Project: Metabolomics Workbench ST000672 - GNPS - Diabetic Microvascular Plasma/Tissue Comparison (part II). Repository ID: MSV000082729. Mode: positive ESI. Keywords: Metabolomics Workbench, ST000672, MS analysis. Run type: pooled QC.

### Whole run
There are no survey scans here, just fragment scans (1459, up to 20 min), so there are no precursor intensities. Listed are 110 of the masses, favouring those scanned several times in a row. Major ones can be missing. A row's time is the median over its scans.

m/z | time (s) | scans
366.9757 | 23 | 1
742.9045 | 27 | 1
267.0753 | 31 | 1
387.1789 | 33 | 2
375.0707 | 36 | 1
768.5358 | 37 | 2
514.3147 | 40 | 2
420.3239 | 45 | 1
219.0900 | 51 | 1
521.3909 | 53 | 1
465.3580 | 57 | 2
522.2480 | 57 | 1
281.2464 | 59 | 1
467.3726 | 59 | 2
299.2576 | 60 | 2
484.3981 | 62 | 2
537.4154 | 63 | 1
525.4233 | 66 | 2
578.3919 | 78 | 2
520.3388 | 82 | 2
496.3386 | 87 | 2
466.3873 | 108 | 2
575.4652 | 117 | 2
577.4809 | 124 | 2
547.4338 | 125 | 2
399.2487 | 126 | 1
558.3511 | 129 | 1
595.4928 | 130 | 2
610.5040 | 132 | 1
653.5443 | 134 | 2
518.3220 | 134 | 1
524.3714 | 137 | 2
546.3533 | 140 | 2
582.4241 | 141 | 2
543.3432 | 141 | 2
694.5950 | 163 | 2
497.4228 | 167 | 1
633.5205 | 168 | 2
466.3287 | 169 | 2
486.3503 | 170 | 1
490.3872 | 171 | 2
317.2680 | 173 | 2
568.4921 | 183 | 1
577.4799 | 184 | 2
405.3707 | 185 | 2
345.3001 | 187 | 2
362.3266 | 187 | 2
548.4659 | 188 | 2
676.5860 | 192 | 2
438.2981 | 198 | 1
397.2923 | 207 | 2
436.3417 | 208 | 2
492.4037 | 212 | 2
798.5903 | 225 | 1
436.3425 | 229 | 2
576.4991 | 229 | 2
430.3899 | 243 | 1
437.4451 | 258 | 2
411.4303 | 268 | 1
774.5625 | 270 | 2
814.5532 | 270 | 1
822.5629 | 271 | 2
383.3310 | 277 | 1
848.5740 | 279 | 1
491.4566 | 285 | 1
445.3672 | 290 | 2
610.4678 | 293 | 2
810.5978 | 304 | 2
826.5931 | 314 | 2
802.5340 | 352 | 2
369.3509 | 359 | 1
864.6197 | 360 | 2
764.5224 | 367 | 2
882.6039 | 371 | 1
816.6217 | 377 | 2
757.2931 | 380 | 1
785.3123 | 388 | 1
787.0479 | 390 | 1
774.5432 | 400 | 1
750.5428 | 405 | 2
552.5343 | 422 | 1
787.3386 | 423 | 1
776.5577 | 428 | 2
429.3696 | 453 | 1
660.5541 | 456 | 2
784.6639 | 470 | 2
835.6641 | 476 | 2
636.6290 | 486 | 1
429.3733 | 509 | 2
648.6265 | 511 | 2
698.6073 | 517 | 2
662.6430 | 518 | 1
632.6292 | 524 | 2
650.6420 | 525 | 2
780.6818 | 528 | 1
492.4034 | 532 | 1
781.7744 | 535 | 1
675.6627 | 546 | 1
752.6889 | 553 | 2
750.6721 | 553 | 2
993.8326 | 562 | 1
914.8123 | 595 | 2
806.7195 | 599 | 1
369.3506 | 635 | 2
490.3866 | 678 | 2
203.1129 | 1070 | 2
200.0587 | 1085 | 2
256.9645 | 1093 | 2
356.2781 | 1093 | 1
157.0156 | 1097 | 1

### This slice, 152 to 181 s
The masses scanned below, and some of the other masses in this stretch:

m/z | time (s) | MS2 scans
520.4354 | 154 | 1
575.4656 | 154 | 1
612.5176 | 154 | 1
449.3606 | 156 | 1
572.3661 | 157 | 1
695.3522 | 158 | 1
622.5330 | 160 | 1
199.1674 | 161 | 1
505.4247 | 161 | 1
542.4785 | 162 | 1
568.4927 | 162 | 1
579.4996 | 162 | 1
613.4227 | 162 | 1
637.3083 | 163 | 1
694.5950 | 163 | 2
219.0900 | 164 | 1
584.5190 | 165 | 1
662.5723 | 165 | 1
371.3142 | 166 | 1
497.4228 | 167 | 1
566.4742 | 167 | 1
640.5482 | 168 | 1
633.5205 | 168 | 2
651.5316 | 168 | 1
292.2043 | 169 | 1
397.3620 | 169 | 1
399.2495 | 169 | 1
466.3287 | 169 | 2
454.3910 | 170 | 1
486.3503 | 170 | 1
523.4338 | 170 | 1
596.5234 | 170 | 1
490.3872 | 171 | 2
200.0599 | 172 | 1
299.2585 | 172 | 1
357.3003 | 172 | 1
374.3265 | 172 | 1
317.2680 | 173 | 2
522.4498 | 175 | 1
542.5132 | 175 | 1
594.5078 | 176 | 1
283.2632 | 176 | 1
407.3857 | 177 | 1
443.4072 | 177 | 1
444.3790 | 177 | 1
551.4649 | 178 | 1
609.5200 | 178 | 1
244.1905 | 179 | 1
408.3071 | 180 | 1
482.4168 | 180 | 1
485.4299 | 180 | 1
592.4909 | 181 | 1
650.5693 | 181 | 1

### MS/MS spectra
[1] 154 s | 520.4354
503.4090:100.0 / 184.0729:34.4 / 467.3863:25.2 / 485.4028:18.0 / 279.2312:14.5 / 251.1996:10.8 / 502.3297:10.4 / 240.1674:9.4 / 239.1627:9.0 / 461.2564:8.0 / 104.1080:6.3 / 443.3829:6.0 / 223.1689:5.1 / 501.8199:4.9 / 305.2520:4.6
Neutral losses: H2O + NH3 to 485.4028. Fragments with one fitting formula: 104.1080 C5H14NO+. No confident formula. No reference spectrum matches.

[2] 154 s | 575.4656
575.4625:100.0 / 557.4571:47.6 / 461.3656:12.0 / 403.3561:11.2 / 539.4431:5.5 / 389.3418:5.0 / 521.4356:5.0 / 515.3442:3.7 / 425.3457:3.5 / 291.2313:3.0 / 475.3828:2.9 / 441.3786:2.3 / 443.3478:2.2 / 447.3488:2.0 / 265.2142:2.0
Neutral losses: H2O to 557.4571, 3 H2O to 521.4356. No confident formula. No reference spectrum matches.

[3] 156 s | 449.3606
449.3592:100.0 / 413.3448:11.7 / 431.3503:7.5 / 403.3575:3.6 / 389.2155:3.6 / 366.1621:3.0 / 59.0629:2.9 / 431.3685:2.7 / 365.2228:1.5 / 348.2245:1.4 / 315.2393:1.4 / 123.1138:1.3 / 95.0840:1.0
Neutral losses: H2O to 431.3503, CH2O2 to 403.3575. Formula candidates: C28H49O4+ 0.96. Top candidate: [M+H]+ of C28H48O4. Assuming C28H49O4+: assigned ions: 431.3503 C28H47O3+, 413.3448 C28H45O2+, 403.3575 C27H47O2+. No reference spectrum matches.

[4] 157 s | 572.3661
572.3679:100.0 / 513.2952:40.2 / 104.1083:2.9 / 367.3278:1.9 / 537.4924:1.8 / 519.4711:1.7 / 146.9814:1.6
Ion formula probably C28H56NNaO7P+. This ion alone may not settle the call. Estimated probability 0.77.
Peak formulas, by exact mass:
572.3679 C28H56NNaO7P+ (precursor)
513.2952 C25H47NaO7P+
146.9814 C2H5NaO4P+

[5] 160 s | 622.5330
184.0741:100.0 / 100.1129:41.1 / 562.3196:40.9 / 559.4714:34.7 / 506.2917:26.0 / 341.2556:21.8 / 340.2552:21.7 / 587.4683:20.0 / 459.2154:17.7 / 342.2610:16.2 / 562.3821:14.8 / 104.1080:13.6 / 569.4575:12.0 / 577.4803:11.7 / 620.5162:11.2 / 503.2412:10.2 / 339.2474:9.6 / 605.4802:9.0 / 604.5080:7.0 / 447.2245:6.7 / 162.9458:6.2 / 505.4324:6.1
Neutral losses: C2H7N to 577.4803. Fragments with one fitting formula: 104.1080 C5H14NO+, 100.1129 C6H14N+. No confident formula. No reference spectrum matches.

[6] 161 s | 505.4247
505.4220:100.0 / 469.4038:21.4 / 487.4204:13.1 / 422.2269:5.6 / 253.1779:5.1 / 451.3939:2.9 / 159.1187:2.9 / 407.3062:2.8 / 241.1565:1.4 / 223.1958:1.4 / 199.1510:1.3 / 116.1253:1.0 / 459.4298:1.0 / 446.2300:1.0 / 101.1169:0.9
Neutral losses: 2 H2O to 469.4038, 3 H2O to 451.3939. No confident formula. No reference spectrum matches.

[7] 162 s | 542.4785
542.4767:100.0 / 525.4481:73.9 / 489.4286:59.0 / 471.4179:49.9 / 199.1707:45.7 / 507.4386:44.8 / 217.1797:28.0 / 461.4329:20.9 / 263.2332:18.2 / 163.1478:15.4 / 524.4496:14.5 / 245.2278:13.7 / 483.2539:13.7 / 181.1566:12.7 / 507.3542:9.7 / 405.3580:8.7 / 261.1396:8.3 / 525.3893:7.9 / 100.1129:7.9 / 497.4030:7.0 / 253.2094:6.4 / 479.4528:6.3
Fragments with one fitting formula: 163.1478 C12H19+, 100.1129 C6H14N+. No confident formula. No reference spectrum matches.

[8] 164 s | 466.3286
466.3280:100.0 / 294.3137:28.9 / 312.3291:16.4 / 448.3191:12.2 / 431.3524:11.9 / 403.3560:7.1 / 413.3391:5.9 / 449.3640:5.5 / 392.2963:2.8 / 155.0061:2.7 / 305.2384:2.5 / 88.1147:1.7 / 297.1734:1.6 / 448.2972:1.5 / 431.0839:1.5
Ion formula C23H49NO6P+; adduct and structure open. A better scan would help confirm this.

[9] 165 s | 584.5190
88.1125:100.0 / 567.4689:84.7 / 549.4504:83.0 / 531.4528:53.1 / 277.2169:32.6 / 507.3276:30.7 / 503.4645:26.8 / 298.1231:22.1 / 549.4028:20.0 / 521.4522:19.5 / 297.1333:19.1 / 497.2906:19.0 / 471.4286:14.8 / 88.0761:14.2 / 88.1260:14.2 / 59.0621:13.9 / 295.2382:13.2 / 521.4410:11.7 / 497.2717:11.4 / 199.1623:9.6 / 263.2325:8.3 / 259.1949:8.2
Fragments with one fitting formula: 88.1125 C5H14N+, 88.0761 C4H10NO+. No confident formula. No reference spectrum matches.

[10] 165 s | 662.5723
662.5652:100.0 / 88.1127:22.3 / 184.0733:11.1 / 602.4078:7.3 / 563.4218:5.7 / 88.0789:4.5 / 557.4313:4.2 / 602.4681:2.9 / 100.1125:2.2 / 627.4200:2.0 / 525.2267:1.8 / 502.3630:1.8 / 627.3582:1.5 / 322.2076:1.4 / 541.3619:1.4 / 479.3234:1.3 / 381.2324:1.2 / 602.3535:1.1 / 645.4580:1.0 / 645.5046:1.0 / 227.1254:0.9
Fragments with one fitting formula: 100.1125 C6H14N+, 88.1127 C5H14N+. No confident formula. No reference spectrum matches.

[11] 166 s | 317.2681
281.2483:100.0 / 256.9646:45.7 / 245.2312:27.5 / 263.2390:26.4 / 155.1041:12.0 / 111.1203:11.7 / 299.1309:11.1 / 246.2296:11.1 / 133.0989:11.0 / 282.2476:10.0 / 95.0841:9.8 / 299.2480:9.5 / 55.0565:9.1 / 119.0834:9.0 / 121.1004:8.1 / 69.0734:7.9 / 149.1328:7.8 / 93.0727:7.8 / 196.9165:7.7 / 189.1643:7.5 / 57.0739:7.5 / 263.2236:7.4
[M+H]+ of C18H36O4; a weak lead is 9,10-Dihydroxystearic acid, CCCCCCCCC(O)C(O)CCCCCCCC(=O)O or something close to it.

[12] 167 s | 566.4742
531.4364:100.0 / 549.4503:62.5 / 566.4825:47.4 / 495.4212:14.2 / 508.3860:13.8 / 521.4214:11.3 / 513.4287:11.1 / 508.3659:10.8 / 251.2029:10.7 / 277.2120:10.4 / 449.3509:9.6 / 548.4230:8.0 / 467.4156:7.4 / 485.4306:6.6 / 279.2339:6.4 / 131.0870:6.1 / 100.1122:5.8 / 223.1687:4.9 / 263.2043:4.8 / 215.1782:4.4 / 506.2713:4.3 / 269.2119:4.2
Neutral losses: NH3 to 549.4503, C2H7N to 521.4214. Fragments with one fitting formula: 100.1122 C6H14N+. Formula candidates: C32H65NNaO5+ 0.08. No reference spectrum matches.

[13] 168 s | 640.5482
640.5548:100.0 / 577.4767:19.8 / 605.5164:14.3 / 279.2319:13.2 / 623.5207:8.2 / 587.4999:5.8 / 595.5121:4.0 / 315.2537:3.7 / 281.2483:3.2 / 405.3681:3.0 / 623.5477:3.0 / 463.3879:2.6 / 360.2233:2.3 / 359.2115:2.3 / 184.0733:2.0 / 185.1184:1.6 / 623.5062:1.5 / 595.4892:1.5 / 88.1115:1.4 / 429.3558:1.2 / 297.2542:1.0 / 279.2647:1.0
Neutral losses: H2O + NH3 to 605.5164. Fragments with one fitting formula: 88.1115 C5H14N+. No confident formula. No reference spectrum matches.

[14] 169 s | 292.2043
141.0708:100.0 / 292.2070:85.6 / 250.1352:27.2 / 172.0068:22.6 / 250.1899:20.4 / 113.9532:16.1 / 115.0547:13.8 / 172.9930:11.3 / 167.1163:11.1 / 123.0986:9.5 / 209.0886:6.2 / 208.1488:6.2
Ion formula probably C21H26N+. Estimated probability 0.71.
Peak formulas, by exact mass:
292.2070 C21H26N+ (precursor)
141.0708 C11H9+
115.0547 C9H7+

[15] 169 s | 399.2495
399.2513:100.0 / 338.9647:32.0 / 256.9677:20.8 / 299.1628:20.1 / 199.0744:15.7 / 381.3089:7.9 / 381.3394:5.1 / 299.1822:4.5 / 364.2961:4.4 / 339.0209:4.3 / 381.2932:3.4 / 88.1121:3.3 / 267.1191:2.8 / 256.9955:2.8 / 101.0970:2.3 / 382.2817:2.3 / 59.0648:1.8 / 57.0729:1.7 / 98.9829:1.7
Ion formula probably C18H40O7P+.

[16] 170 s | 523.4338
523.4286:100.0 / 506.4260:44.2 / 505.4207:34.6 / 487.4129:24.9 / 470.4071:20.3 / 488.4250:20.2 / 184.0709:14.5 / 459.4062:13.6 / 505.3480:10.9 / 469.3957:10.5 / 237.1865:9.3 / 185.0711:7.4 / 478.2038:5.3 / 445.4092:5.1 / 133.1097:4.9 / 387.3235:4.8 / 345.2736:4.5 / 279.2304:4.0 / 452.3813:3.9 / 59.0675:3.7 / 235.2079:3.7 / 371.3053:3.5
Neutral losses: 2 H2O to 487.4129. No confident formula. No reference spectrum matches.

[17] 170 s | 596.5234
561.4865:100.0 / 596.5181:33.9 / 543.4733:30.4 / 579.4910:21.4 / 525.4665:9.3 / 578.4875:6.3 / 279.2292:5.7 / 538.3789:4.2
Ion formula probably C36H70NO5+. This ion alone may not settle the call. Estimated probability 0.89.
Peak formulas, by exact mass:
561.4865 C36H65O4+
525.4665 C36H61O2+

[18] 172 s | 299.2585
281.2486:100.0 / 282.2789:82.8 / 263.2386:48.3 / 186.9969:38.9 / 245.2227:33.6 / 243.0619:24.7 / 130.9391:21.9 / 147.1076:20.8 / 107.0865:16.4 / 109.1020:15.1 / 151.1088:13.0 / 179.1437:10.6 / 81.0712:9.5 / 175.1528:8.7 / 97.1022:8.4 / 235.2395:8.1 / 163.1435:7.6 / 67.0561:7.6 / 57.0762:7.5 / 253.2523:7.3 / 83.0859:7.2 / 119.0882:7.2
Ion formula probably C18H35O3+.

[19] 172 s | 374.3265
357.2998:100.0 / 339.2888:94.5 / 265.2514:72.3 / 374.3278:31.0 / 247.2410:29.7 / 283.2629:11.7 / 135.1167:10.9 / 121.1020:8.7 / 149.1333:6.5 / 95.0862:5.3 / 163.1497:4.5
Lipid MG 18:1 (C21H40O4, [M+NH4]+); chains and positions are not fixed. Estimated probability 0.91.
Peak formulas, by exact mass:
374.3278 C21H44NO4+ (precursor)
357.2998 C21H41O4+
339.2888 C21H39O3+
283.2629 C18H35O2+
265.2514 C18H33O+
247.2410 C18H31+
149.1333 C11H17+
135.1167 C10H15+
121.1020 C9H13+
95.0862 C7H11+

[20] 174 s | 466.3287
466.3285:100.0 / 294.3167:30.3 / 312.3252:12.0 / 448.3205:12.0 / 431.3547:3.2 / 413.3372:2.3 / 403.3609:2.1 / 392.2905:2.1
C23H49NO6P+; most likely C23H48NO6P as [M+H]+. No structure assigned. Estimated probability 0.97. Class: Glycerophospholipids.
Peak formulas, by exact mass:
466.3285 C23H49NO6P+ (precursor)
448.3205 C23H47NO5P+
312.3252 C20H42NO+
294.3167 C20H40N+

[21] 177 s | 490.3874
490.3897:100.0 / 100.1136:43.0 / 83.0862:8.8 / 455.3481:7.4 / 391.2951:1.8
Ion formula C30H52NO4+; adduct and structure open. A better scan would help confirm this.

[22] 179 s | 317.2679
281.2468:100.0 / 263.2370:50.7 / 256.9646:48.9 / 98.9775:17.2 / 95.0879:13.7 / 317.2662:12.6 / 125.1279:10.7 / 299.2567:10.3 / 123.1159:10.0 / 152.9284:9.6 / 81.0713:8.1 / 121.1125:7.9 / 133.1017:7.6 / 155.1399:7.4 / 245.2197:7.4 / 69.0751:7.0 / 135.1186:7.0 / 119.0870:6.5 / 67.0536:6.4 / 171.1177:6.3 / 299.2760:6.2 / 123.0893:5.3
[M+H]+ of C18H36O4; a weak lead is 9,10-Dihydroxystearic acid, CCCCCCCCC(O)C(O)CCCCCCCC(=O)O or something close to it. Estimated probability 0.61. Class: Fatty Acyls.
Peak formulas, by exact mass:
317.2662 C18H37O4+ (precursor)
299.2567 C18H35O3+
281.2468 C18H33O2+
263.2370 C18H31O+
133.1017 C10H13+
67.0536 C5H7+
Candidates for C18H36O4 [M+H]+, with the chance of each:
9,10-Dihydroxystearic acid, CCCCCCCCC(O)C(O)CCCCCCCC(=O)O: 0.31
10,11-dihydroxy stearic acid, CCCCCCCC(O)C(O)CCCCCCCCC(=O)O: 0.04
other: 0.65

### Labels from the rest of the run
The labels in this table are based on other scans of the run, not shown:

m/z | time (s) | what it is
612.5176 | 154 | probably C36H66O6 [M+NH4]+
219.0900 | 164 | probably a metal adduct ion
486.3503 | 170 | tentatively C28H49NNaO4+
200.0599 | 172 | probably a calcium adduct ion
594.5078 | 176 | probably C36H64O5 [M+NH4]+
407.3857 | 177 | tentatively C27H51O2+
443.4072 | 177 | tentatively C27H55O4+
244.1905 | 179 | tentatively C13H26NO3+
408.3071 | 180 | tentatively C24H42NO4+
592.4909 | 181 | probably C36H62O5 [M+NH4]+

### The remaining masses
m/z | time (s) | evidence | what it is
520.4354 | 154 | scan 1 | no label
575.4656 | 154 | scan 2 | no label
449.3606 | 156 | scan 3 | no label
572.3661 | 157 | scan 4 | tentatively C28H56NNaO7P+
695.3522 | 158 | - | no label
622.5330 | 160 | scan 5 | no label
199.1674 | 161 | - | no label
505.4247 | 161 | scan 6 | no label
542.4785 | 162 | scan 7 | no label
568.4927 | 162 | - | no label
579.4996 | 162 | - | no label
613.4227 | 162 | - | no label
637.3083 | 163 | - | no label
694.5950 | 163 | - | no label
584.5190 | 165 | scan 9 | no label
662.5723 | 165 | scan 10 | no label
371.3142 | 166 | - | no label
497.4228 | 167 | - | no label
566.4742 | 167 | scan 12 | no label
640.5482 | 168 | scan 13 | no label
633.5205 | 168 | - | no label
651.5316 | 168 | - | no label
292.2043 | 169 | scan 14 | tentatively C21H26N+
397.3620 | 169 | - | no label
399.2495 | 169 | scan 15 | tentatively C18H40O7P+
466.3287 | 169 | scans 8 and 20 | probably C23H48NO6P [M+H]+
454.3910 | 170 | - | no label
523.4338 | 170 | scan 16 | no label
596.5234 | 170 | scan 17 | tentatively C36H70NO5+
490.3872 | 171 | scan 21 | probably C30H52NO4+
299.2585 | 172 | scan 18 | tentatively C18H35O3+
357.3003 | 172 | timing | probably [M+H]+ of the molecule that gives 374.3265 (MG 18:1)
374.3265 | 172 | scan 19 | MG 18:1, C21H40O4 [M+NH4]+
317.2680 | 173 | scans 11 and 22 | tentatively 9,10-Dihydroxystearic acid or an isomer, C18H36O4 [M+H]+
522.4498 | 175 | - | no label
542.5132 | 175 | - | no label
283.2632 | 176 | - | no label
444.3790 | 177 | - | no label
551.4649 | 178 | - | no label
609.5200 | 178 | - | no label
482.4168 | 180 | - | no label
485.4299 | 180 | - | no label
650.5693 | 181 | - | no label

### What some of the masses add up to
- At 172 s, 2 masses probably come from one molecule, MG 18:1 (C21H40O4): 374.3265 [M+NH4]+ and 357.3003 [M+H]+.